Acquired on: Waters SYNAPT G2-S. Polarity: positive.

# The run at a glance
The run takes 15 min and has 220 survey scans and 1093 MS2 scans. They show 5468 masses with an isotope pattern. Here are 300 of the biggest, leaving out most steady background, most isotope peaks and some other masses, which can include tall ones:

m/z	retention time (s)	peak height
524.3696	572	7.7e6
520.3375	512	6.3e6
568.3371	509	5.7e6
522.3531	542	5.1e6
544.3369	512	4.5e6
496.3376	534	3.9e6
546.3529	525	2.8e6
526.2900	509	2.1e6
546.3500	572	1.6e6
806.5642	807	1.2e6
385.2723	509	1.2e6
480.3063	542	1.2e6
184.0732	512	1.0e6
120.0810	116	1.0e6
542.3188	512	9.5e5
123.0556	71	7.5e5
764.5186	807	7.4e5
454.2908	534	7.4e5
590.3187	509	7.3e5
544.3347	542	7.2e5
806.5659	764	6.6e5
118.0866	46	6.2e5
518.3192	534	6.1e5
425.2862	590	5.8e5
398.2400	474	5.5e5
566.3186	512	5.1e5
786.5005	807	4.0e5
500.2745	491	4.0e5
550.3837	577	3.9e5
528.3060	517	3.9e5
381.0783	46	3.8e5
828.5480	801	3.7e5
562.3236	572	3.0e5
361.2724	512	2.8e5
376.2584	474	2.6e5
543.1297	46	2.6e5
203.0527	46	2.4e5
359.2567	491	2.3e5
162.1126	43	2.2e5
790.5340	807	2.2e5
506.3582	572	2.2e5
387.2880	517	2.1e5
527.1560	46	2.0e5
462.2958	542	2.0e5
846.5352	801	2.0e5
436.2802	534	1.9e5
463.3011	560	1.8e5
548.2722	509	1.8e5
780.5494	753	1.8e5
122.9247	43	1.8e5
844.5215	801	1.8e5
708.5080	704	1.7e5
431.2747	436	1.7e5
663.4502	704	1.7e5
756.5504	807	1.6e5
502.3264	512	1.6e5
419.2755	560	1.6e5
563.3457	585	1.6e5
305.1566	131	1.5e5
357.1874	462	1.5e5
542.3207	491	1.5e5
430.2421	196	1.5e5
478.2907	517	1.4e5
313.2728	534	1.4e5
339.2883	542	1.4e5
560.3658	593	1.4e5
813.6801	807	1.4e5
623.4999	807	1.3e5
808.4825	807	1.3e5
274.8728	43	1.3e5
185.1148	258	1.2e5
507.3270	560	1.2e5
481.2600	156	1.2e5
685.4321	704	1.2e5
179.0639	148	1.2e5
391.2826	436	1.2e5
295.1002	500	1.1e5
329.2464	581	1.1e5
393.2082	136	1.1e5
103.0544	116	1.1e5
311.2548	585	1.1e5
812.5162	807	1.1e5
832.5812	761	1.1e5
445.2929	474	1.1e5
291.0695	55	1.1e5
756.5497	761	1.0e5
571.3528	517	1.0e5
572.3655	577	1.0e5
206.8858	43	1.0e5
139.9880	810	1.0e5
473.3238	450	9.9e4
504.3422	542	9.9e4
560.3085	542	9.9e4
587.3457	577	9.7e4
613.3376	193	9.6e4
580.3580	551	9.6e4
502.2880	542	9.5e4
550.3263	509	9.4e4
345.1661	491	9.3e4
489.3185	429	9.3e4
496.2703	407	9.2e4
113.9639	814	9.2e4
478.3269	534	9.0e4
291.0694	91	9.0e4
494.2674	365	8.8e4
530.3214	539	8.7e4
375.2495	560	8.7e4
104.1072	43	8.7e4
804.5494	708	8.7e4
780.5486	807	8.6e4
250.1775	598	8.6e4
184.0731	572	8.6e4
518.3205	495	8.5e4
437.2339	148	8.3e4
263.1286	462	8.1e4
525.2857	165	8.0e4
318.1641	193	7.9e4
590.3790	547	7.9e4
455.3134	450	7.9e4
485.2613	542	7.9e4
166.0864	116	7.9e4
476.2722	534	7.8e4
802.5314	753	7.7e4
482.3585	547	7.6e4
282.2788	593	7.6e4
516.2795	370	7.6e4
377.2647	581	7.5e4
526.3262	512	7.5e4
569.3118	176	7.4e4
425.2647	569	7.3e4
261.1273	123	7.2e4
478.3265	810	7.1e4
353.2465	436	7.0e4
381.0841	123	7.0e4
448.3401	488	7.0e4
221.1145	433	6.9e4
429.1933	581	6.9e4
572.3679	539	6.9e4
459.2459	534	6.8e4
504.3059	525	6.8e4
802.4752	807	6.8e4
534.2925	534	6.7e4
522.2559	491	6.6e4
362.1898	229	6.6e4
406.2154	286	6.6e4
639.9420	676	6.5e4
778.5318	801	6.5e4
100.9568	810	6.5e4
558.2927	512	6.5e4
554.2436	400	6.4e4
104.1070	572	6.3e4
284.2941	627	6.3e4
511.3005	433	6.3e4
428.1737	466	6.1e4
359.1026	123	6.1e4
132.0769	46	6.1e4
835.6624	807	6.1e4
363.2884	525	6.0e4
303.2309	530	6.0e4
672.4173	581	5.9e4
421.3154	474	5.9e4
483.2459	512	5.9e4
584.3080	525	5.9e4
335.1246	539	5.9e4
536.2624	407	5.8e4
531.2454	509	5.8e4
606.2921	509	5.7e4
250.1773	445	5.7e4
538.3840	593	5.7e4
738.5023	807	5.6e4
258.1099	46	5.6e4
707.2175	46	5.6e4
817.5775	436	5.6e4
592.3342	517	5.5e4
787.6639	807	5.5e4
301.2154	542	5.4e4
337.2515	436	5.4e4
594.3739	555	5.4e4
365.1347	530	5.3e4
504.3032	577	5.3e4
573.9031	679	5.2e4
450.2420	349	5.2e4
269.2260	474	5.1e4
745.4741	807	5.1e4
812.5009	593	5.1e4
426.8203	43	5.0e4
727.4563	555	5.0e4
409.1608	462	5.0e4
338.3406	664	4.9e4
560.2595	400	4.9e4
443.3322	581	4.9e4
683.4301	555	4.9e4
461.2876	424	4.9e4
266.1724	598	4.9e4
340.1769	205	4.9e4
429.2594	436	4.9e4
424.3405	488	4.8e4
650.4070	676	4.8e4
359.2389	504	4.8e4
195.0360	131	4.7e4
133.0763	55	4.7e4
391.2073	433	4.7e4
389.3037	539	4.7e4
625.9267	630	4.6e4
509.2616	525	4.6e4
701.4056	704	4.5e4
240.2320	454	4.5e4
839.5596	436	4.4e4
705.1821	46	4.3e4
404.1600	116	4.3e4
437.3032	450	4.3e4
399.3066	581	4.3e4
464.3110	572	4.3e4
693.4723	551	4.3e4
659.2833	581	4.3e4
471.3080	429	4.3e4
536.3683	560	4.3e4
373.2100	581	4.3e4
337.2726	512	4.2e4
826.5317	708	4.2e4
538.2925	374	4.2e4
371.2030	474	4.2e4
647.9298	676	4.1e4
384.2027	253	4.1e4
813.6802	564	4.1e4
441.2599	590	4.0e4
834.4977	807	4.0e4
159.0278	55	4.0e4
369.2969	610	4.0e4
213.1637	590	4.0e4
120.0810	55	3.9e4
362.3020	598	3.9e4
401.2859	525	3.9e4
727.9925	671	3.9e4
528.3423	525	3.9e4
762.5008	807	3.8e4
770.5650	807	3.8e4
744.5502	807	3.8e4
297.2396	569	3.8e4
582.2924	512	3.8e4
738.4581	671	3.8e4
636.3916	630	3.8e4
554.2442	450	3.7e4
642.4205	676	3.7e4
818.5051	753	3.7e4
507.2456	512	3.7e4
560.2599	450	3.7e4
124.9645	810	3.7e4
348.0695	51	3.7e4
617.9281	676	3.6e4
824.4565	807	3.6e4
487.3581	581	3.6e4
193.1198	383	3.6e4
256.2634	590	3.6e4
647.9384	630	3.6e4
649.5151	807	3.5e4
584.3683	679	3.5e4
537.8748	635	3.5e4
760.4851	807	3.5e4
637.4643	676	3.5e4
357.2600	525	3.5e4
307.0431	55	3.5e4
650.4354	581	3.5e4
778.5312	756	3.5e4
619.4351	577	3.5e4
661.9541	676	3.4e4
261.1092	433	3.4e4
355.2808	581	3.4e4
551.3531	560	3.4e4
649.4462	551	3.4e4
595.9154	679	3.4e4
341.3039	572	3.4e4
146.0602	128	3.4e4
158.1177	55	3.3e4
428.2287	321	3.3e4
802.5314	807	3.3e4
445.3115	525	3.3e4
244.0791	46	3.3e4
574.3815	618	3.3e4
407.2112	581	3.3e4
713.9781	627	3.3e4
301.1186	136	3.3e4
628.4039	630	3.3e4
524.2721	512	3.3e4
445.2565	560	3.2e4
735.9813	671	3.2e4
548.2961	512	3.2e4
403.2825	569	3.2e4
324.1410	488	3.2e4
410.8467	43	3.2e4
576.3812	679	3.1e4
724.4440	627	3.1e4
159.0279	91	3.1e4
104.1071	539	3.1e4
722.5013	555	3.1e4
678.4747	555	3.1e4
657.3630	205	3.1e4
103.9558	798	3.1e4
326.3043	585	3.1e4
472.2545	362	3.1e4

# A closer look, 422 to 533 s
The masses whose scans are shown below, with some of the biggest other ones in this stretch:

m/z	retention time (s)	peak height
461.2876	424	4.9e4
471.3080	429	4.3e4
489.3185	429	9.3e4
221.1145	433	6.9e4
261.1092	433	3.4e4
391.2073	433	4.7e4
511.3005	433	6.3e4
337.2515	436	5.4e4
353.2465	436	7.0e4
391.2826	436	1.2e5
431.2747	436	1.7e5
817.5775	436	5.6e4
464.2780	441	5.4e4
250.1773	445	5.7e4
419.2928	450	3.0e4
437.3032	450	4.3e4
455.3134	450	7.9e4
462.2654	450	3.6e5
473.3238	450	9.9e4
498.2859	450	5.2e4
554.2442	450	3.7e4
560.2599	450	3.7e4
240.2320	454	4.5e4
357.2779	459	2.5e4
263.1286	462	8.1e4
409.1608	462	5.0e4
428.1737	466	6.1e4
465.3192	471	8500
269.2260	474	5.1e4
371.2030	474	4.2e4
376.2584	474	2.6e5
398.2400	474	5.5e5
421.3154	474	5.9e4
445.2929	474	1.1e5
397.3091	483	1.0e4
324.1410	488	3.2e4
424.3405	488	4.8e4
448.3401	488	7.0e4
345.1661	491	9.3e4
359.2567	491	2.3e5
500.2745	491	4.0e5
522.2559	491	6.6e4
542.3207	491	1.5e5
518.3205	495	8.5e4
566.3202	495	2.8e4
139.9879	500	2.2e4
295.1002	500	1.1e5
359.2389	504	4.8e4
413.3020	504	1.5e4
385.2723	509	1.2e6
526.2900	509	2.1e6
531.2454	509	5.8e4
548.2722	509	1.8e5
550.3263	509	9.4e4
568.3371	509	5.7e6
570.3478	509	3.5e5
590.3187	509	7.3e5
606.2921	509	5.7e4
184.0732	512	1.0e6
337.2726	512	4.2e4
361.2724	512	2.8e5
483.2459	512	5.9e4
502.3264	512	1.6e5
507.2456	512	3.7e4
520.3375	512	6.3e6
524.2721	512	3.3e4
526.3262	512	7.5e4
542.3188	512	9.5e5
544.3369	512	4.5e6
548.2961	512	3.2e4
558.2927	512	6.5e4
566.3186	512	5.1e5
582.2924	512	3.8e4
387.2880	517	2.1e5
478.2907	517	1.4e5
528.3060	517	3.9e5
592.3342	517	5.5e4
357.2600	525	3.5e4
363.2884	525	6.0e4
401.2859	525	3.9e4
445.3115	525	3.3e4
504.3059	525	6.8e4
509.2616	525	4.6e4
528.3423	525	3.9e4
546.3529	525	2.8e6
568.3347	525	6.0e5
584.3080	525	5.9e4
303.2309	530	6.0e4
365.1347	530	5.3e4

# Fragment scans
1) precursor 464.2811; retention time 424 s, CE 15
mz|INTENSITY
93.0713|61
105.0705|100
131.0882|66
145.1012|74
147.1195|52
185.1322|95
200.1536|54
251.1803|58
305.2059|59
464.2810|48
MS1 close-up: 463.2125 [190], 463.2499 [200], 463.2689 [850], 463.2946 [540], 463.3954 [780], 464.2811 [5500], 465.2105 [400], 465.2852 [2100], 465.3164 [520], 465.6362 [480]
Best ion formula, uncertain: C26H42NO4S+. Confidence 0.79.
Peak formulas, by exact mass:
  105.0705 C8H9+
  131.0882 C7H15S+
  145.1012 C11H13+
  147.1195 C8H19S+
  185.1322 C14H17+
  251.1803 C19H23+
  464.2810 C26H42NO4S+ (precursor)

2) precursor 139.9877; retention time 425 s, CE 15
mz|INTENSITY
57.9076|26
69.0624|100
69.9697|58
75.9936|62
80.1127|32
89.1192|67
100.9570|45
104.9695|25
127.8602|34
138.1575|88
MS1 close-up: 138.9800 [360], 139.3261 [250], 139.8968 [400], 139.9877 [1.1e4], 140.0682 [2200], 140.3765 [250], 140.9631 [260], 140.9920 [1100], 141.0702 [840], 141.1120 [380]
Likely inorganic or metal-containing ion. This scan alone may not settle the call. Confidence 0.78.

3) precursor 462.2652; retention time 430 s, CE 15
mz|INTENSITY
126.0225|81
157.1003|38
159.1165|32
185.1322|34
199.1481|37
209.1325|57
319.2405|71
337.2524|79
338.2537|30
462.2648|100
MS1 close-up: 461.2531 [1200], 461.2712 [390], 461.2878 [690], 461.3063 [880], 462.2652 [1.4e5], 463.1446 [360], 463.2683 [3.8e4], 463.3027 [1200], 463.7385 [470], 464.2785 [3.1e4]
Unknown.

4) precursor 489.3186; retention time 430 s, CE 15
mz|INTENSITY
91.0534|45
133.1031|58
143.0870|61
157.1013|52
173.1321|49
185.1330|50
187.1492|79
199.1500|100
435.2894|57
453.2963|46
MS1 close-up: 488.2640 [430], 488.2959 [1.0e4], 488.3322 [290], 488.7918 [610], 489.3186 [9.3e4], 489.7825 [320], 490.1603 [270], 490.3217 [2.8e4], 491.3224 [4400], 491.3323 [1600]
The ion is C29H45O6+.

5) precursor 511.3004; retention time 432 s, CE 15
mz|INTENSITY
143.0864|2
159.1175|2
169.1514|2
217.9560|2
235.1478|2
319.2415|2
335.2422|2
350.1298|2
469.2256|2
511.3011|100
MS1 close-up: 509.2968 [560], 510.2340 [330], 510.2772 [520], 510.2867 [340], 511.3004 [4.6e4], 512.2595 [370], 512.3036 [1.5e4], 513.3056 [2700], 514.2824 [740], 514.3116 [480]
Elutes with scan 4, and the two masses fit one molecule, C29H44O6, as [M+H]+ there and [M+Na]+ here. The ion is then C29H44NaO6+.

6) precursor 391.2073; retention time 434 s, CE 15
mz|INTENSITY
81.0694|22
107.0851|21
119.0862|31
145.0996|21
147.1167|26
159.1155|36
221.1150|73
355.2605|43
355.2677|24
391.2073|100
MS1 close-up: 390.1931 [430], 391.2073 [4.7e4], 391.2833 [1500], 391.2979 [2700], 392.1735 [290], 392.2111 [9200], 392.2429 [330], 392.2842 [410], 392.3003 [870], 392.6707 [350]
Unassigned.

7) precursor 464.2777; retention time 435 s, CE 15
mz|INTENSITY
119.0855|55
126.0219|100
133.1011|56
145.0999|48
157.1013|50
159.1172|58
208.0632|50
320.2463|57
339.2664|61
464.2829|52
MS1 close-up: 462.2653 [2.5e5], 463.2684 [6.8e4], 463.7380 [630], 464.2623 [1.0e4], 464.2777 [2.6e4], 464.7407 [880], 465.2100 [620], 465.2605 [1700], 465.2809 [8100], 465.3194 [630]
No confident match or formula.

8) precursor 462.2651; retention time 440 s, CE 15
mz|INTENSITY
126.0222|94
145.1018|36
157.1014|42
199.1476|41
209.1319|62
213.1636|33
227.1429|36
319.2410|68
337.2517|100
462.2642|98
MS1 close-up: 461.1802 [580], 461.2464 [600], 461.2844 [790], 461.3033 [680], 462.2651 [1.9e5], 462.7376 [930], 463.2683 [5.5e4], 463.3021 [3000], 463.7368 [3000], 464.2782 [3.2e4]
Unknown.

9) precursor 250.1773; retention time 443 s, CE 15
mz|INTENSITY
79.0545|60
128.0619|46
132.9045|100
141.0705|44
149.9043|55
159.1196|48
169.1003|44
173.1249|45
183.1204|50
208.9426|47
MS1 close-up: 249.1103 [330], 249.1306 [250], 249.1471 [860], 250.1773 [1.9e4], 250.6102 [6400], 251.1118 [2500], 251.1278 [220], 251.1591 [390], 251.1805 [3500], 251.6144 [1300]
Unknown.

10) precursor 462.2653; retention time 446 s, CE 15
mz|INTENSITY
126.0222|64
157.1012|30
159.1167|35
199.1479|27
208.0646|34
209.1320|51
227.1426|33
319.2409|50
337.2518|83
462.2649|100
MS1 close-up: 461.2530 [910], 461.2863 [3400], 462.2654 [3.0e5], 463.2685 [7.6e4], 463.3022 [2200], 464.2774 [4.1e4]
Not annotated.

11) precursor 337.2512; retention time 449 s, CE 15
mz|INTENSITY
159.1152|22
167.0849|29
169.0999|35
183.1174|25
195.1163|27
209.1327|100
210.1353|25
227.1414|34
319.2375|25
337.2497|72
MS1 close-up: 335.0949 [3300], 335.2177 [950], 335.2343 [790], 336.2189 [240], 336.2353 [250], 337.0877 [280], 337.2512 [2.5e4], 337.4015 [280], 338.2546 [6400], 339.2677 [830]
Unknown.

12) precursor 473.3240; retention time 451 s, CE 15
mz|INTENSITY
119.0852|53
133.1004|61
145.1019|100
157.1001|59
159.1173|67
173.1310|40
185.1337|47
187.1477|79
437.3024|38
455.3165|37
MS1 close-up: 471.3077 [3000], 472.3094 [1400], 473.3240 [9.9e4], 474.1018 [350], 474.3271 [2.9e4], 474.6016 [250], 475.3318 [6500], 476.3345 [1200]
Neutral losses: H2O to 455.3165.

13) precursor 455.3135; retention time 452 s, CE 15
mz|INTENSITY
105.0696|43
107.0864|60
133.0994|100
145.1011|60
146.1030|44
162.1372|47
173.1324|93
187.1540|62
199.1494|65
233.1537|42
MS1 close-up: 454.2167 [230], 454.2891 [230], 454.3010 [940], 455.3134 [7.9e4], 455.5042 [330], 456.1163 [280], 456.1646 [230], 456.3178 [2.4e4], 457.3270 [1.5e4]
Best ion formula, uncertain: C29H43O4+. Much of the strong signal is not assigned to this ion.

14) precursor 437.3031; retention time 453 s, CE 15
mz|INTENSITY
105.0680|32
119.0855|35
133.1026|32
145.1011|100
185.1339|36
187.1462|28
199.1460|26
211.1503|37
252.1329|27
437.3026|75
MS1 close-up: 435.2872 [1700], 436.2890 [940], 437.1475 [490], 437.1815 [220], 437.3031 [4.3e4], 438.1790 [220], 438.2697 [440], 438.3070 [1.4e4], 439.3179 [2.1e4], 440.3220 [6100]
Not annotated.

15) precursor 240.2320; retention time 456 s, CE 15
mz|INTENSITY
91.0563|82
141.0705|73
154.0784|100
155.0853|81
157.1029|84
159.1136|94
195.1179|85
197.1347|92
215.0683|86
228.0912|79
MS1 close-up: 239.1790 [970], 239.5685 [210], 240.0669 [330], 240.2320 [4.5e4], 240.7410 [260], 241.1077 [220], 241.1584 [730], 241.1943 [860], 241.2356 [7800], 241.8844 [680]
Best ion formula, uncertain: C15H30NO+. May be an in-source fragment. Much of the strong signal is not assigned to this ion.

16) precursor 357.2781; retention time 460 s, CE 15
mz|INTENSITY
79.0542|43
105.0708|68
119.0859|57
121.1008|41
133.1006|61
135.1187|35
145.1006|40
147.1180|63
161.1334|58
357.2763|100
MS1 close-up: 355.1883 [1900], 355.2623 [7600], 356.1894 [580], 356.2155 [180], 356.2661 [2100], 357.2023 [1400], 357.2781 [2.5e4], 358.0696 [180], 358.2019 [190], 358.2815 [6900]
No confident match or formula.

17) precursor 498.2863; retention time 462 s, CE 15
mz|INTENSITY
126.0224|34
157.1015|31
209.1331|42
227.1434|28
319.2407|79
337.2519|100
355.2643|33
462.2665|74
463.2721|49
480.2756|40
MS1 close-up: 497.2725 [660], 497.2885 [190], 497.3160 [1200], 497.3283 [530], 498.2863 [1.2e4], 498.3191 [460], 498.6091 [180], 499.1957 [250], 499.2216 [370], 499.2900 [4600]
Tentatively Taurocholic acid, CC(CCC(=O)NCCS(=O)(=O)O)C1CCC2C3C(O)CC4CC(O)CCC4(C)C3CC(O)C12C or a related isomer (C26H45NO7S, [M+H-H2O]+). Confidence 0.60. Likely class: Steroids and steroid derivatives.
Peak formulas, by exact mass:
  126.0224 C2H8NO3S+
  157.1015 C12H13+
  209.1331 C16H17+
  227.1434 C16H19O+
  337.2519 C24H33O+
  355.2643 C24H35O2+
  462.2665 C26H40NO4S+ (loss of 2 H2O)
Possible structures (probability):
  0.08 Taurocholic acid, CC(CCC(=O)NCCS(=O)(=O)O)C1CCC2C3C(O)CC4CC(O)CCC4(C)C3CC(O)C12C as [M+H-H2O]+
  0.05 CC(CCC(=O)NCCS(=O)(=O)O)C1CC=C2C3CCC4CC(O)CCC4(C)C3CC(O)C21C as [M+H]+ (in silico)
  0.87 none of these

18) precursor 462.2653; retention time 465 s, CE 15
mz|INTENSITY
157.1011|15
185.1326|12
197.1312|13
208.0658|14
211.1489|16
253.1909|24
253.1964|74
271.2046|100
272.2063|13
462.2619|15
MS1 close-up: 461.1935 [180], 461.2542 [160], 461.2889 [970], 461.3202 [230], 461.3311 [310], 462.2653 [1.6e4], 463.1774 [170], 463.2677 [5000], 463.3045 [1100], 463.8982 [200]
Best ion formula, uncertain: C26H40NO4S+. This scan alone may not settle the call.

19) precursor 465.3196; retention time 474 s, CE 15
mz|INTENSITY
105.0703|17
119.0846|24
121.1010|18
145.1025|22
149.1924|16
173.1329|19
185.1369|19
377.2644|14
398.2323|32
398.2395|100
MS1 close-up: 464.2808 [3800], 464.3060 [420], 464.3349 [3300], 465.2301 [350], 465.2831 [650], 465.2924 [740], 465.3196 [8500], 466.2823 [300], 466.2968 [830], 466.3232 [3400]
Best ion formula, uncertain: C27H45O6+. Much of the strong signal is not assigned to this ion.

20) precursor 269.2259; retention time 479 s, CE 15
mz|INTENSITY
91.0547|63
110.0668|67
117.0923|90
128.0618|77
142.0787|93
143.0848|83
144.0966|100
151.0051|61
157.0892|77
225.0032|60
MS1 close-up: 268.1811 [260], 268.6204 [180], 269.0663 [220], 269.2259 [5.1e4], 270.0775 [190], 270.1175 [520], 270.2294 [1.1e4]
Unknown.

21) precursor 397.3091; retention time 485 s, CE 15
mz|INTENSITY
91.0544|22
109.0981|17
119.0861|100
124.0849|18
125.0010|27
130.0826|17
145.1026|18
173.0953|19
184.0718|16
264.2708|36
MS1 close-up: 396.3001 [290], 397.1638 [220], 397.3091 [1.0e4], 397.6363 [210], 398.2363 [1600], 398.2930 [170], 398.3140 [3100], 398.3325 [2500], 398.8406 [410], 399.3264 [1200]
Unassigned.

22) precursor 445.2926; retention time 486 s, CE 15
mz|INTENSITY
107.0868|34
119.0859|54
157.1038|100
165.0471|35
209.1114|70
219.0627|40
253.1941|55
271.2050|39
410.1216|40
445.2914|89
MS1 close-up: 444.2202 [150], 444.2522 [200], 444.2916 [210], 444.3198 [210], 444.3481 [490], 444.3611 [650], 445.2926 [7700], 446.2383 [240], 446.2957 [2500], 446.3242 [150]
No annotation.

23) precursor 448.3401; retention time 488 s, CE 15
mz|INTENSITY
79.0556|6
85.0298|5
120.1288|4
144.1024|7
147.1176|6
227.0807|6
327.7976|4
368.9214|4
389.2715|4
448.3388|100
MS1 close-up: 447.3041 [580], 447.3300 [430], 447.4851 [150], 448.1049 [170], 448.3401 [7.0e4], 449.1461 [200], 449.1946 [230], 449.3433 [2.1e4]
CAR 20:4, C27H45NO4, [M+H]+; acylcarnitine by its class-specific fragments.
Peak formulas, by exact mass:
  144.1024 C7H14NO2+
  147.1176 C11H15+
  448.3388 C27H46NO4+ (precursor)

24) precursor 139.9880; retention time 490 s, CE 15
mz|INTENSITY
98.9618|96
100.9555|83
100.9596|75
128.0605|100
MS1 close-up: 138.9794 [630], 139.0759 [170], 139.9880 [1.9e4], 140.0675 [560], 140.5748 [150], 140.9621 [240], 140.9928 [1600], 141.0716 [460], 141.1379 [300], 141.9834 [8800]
Likely inorganic or metal-containing ion. Confidence 0.80.

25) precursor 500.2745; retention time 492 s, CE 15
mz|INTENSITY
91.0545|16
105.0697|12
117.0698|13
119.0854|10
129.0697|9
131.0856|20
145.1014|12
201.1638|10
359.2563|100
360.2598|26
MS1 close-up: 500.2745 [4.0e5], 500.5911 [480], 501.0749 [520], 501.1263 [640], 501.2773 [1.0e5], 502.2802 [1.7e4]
Lipid: LPE 20:5 (C25H42NO7P, [M+H]+). Double-bond position and branching are not determined.
Peak formulas, by exact mass:
  91.0545 C7H7+
  105.0697 C8H9+
  117.0698 C9H9+
  119.0854 C9H11+
  129.0697 C10H9+
  131.0856 C10H11+
  145.1014 C11H13+
  201.1638 C15H21+

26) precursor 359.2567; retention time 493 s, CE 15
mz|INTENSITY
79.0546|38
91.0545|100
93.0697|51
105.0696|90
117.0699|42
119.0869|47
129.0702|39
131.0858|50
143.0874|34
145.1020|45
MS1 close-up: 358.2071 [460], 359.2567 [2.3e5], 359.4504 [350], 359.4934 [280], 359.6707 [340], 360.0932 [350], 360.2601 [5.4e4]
The ion is C23H35O3+. May be an in-source fragment. Confidence 0.97.
Peak formulas, by exact mass:
  79.0546 C6H7+
  91.0545 C7H7+
  93.0697 C7H9+
  105.0696 C8H9+
  117.0699 C9H9+
  129.0702 C10H9+
  131.0858 C10H11+
  145.1020 C11H13+

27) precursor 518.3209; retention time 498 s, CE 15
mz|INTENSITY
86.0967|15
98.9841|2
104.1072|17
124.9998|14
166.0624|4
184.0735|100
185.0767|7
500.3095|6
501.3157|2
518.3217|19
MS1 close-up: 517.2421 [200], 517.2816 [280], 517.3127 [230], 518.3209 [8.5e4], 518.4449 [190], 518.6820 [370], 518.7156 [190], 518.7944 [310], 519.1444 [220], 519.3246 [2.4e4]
Fragments are those of a lysophosphatidylcholine. Mass fits LPC 18:3, C26H48NO7P, as [M+H]+. The chain is known only by its carbons and double bonds.
Peak formulas, by exact mass:
  86.0967 C5H12N+
  104.1072 C5H14NO+
  124.9998 C2H6O4P+
  184.0735 C5H15NO4P+
  518.3217 C26H49NO7P+ (precursor)

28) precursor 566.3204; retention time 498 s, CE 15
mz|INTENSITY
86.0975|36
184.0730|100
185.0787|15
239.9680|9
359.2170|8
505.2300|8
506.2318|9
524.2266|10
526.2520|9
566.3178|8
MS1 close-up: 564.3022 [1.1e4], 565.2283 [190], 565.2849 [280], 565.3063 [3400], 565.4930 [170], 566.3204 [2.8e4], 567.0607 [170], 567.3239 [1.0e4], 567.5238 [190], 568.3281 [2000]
No confident match or formula.

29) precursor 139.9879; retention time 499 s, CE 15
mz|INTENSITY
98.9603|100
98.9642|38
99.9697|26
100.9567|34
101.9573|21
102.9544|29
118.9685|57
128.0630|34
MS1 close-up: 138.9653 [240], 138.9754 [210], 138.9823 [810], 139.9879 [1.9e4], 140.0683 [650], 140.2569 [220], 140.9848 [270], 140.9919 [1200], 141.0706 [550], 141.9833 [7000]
Likely inorganic or metal-containing ion. This scan alone may not settle the call. Confidence 0.78.

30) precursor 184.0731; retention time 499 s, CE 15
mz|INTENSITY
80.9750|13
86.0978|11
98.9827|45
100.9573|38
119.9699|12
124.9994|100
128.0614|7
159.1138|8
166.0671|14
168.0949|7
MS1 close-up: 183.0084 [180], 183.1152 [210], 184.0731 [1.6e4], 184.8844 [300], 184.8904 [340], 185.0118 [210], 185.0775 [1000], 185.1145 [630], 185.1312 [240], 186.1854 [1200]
Best ion formula, uncertain: C5H15NO4P+. This scan alone may not settle the call.

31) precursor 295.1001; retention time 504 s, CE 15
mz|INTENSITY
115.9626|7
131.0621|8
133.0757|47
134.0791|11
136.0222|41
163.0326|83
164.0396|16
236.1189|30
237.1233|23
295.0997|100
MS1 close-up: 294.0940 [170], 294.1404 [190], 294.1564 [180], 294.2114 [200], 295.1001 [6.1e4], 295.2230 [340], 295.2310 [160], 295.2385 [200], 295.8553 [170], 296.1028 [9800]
Candidate ion formulas, none certain: C16H15N4S+, score 0.36.

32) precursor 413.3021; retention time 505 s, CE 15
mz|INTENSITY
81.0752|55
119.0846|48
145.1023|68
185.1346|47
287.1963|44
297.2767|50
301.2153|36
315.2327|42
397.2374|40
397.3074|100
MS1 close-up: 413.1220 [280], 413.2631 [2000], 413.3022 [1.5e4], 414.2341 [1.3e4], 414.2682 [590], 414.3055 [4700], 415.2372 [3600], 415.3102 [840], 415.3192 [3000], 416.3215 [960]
No confident match or formula.

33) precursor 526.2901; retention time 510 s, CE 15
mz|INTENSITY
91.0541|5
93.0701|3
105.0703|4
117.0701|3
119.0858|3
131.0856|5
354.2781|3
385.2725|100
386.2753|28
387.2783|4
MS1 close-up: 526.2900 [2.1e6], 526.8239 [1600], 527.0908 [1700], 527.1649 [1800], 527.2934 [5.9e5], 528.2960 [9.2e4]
Lipid: LPE 22:6 (C27H44NO7P, [M+H]+). The chain is known only by its carbons and double bonds.
Peak formulas, by exact mass:
  91.0541 C7H7+
  105.0703 C8H9+
  131.0856 C10H11+

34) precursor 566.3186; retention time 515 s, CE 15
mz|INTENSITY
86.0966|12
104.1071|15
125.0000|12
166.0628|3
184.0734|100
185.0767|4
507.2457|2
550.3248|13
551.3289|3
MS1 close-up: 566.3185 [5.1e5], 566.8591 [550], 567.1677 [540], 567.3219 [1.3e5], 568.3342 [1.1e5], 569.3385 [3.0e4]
The ion is C28H50NNaO7P+. Another ion of the same compound would help confirm this. Confidence 0.98.
Peak formulas, by exact mass:
  86.0966 C5H12N+
  104.1071 C5H14NO+

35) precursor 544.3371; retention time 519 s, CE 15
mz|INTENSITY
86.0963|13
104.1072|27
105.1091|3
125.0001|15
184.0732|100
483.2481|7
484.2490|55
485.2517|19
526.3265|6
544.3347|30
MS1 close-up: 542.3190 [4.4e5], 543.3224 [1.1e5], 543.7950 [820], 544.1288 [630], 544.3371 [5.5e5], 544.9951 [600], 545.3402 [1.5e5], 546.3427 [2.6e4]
Appears at about the same time as scan 34, and the two masses fit one molecule, C28H50NO7P, as [M+Na]+ there and [M+H]+ here. Probably LPC 20:4, C28H50NO7P, as [M+H]+. Confidence 0.73.
Peak formulas, by exact mass:
  86.0963 C5H12N+
  104.1072 C5H14NO+
  125.0001 C2H6O4P+
  184.0732 C5H15NO4P+
  544.3347 C28H51NO7P+ (precursor)

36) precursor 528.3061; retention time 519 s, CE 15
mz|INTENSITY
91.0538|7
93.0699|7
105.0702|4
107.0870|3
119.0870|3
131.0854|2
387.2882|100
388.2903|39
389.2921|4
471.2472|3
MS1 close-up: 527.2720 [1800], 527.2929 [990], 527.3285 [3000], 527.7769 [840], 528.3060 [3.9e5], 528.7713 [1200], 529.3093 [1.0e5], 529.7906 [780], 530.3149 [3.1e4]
lysophosphatidylethanolamine; LPE 22:5; C27H46NO7P; [M+H]+. Double-bond position and branching are not determined.
Peak formulas, by exact mass:
  91.0538 C7H7+
  93.0699 C7H9+

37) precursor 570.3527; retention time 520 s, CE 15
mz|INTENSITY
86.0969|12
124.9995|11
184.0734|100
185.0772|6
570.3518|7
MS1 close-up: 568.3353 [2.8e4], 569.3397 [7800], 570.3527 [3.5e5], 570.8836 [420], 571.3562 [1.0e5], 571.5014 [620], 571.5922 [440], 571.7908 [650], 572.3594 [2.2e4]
The ion is C30H53NO7P+. Confidence 1.00. Likely class: Glycerophospholipids.
Peak formulas, by exact mass:
  86.0969 C5H12N+
  124.9995 C2H6O4P+
  184.0734 C5H15NO4P+
  570.3518 C30H53NO7P+ (precursor)

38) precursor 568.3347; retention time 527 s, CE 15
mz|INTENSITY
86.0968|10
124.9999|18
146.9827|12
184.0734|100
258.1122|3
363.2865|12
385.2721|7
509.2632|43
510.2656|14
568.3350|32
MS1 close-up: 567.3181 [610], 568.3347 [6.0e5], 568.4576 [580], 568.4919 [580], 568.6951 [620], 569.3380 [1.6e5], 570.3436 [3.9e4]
Best ion formula, uncertain: C28H52NNaO7P+. Confidence 0.79. Likely class: Glycerophospholipids.
Peak formulas, by exact mass:
  86.0968 C5H12N+
  146.9827 C2H5NaO4P+
  363.2865 C21H40NaO3+
  509.2632 C25H43NaO7P+ (loss of C3H9N)
  568.3350 C28H52NNaO7P+ (precursor)

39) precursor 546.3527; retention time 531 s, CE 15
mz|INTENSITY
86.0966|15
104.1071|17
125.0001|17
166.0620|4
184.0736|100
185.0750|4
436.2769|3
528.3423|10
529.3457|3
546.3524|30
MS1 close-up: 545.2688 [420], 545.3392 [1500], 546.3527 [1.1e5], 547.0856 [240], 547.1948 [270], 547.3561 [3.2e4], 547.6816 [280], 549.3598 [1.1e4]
Elutes with scan 38, and together they fit one molecule, C28H52NO7P, as [M+Na]+ there and [M+H]+ here. Level 3: LPC 20:3 | C28H52NO7P | [M+H]+. Double-bond position and branching are not determined.
Peak formulas, by exact mass:
  86.0966 C5H12N+
  104.1071 C5H14NO+
  125.0001 C2H6O4P+
  184.0736 C5H15NO4P+
  546.3524 C28H53NO7P+ (precursor)

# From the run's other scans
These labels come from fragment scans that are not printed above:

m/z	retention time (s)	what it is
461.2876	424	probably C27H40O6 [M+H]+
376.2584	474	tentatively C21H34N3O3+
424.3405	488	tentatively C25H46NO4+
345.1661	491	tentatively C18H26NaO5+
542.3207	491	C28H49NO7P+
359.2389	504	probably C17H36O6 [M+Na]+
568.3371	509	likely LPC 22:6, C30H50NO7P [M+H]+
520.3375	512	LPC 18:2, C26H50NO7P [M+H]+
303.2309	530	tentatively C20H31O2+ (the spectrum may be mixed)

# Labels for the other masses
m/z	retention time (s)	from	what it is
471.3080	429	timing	probably [M+H-H2O]+ of the molecule that gives 489.3185 (C29H44O6)
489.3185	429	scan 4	probably C29H45O6+, which with 511.3005 and 471.3080 fits [M+H]+ of C29H44O6
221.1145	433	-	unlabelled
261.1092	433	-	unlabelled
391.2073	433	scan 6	unlabelled
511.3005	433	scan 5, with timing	probably [M+Na]+ of the molecule that gives 489.3185 (C29H44O6)
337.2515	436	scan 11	unlabelled
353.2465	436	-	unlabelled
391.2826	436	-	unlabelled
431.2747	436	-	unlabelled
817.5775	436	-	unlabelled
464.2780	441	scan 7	unlabelled
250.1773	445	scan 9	unlabelled
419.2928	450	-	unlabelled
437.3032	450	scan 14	unlabelled
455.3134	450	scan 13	tentatively C29H43O4+ (the spectrum may be mixed)
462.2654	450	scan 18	tentatively C26H40NO4S+
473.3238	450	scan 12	unlabelled
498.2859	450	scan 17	tentatively Taurocholic acid or an isomer, C26H45NO7S [M+H-H2O]+
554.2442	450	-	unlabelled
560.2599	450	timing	probably [M+2Na-H]+ of the molecule that gives 498.2859 (tentatively Taurocholic acid or an isomer)
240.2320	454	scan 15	tentatively C15H30NO+ (the spectrum may be mixed)
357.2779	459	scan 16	unlabelled
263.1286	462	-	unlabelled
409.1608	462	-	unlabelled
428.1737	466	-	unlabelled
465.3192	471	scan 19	tentatively C27H45O6+ (the spectrum may be mixed)
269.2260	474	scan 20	unlabelled
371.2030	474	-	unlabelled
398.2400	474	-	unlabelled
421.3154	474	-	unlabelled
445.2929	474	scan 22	unlabelled
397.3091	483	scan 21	unlabelled
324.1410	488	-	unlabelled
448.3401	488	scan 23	CAR 20:4, C27H45NO4 [M+H]+
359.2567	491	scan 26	C23H35O3+
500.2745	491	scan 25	LPE 20:5, C25H42NO7P [M+H]+
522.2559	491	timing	probably [M+Na]+ of the molecule that gives 500.2745 (LPE 20:5)
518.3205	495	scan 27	LPC 18:3, C26H48NO7P [M+H]+
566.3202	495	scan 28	unlabelled
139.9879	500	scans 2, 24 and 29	probably an inorganic or metal-containing ion
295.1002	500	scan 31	unlabelled
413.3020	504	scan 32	unlabelled
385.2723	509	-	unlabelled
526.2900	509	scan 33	LPE 22:6, C27H44NO7P [M+H]+
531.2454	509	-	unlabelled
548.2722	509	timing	probably [M+Na]+ of the molecule that gives 526.2900 (LPE 22:6)
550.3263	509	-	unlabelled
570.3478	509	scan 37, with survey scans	probably an isotope peak of 568.3371, and not the ion that its scan alone suggests
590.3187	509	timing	probably [M+Na]+ of the molecule that gives 568.3371 (likely LPC 22:6)
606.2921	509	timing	probably [M+K]+ of the molecule that gives 568.3371 (likely LPC 22:6)
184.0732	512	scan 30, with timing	C5H15NO4P+, probably an in-source fragment of the molecule that gives 544.3369 (likely LPC 20:4)
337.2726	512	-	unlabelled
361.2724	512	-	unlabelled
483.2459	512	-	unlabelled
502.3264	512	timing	probably [M+H-H2O]+ of the molecule that gives 520.3375 (LPC 18:2)
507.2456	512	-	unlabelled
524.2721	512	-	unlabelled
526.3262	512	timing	probably [M+H-H2O]+ of the molecule that gives 544.3369 (likely LPC 20:4)
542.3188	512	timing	probably [M+Na]+ of the molecule that gives 520.3375 (LPC 18:2)
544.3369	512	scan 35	likely LPC 20:4, C28H50NO7P [M+H]+
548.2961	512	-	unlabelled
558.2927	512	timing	probably [M+K]+ of the molecule that gives 520.3375 (LPC 18:2)
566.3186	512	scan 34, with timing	probably [M+Na]+ of the molecule that gives 544.3369 (likely LPC 20:4)
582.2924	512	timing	probably [M+K]+ of the molecule that gives 544.3369 (likely LPC 20:4)
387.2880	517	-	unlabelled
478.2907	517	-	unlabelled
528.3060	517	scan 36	LPE 22:5, C27H46NO7P [M+H]+
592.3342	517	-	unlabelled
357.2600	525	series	likely an ethoxylated polymer, in a series with steps of C2H4O
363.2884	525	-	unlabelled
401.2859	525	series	likely an ethoxylated polymer, in a series with steps of C2H4O
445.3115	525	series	likely an ethoxylated polymer, in a series with steps of C2H4O
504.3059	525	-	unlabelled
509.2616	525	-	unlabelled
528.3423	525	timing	probably [M+H-H2O]+ of the molecule that gives 546.3529 (LPC 20:3)
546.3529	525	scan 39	LPC 20:3, C28H52NO7P [M+H]+
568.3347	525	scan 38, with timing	probably [M+Na]+ of the molecule that gives 546.3529 (LPC 20:3)
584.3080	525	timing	probably [M+K]+ of the molecule that gives 546.3529 (LPC 20:3)
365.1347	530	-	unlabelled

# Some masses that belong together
- At 429 s, 3 masses probably come from one molecule, C29H44O6: 489.3185 [M+H]+, 511.3005 [M+Na]+ and 471.3080 [M+H-H2O]+.
- At 450 s, 2 masses probably come from one molecule, tentatively Taurocholic acid or an isomer (C26H45NO7S): 498.2859 [M+H-H2O]+ and 560.2599 [M+2Na-H]+.
- At 491 s, 2 masses probably come from one molecule, LPE 20:5 (C25H42NO7P): 500.2745 [M+H]+ and 522.2559 [M+Na]+.
- At 509 s, 2 masses probably come from one molecule, LPE 22:6 (C27H44NO7P): 526.2900 [M+H]+ and 548.2722 [M+Na]+.
- At 509 s, 3 masses probably come from one molecule, likely LPC 22:6 (C30H50NO7P): 568.3371 [M+H]+, 590.3187 [M+Na]+ and 606.2921 [M+K]+.
- At 512 s, 5 masses probably come from one molecule, likely LPC 20:4 (C28H50NO7P): 544.3369 [M+H]+, 566.3186 [M+Na]+, 582.2924 [M+K]+, 526.3262 [M+H-H2O]+ and 184.0732 fragment.
- At 512 s, 4 masses probably come from one molecule, LPC 18:2 (C26H50NO7P): 520.3375 [M+H]+, 542.3188 [M+Na]+, 558.2927 [M+K]+ and 502.3264 [M+H-H2O]+.
- At 525 s, 4 masses probably come from one molecule, LPC 20:3 (C28H52NO7P): 546.3529 [M+H]+, 568.3347 [M+Na]+, 584.3080 [M+K]+ and 528.3423 [M+H-H2O]+.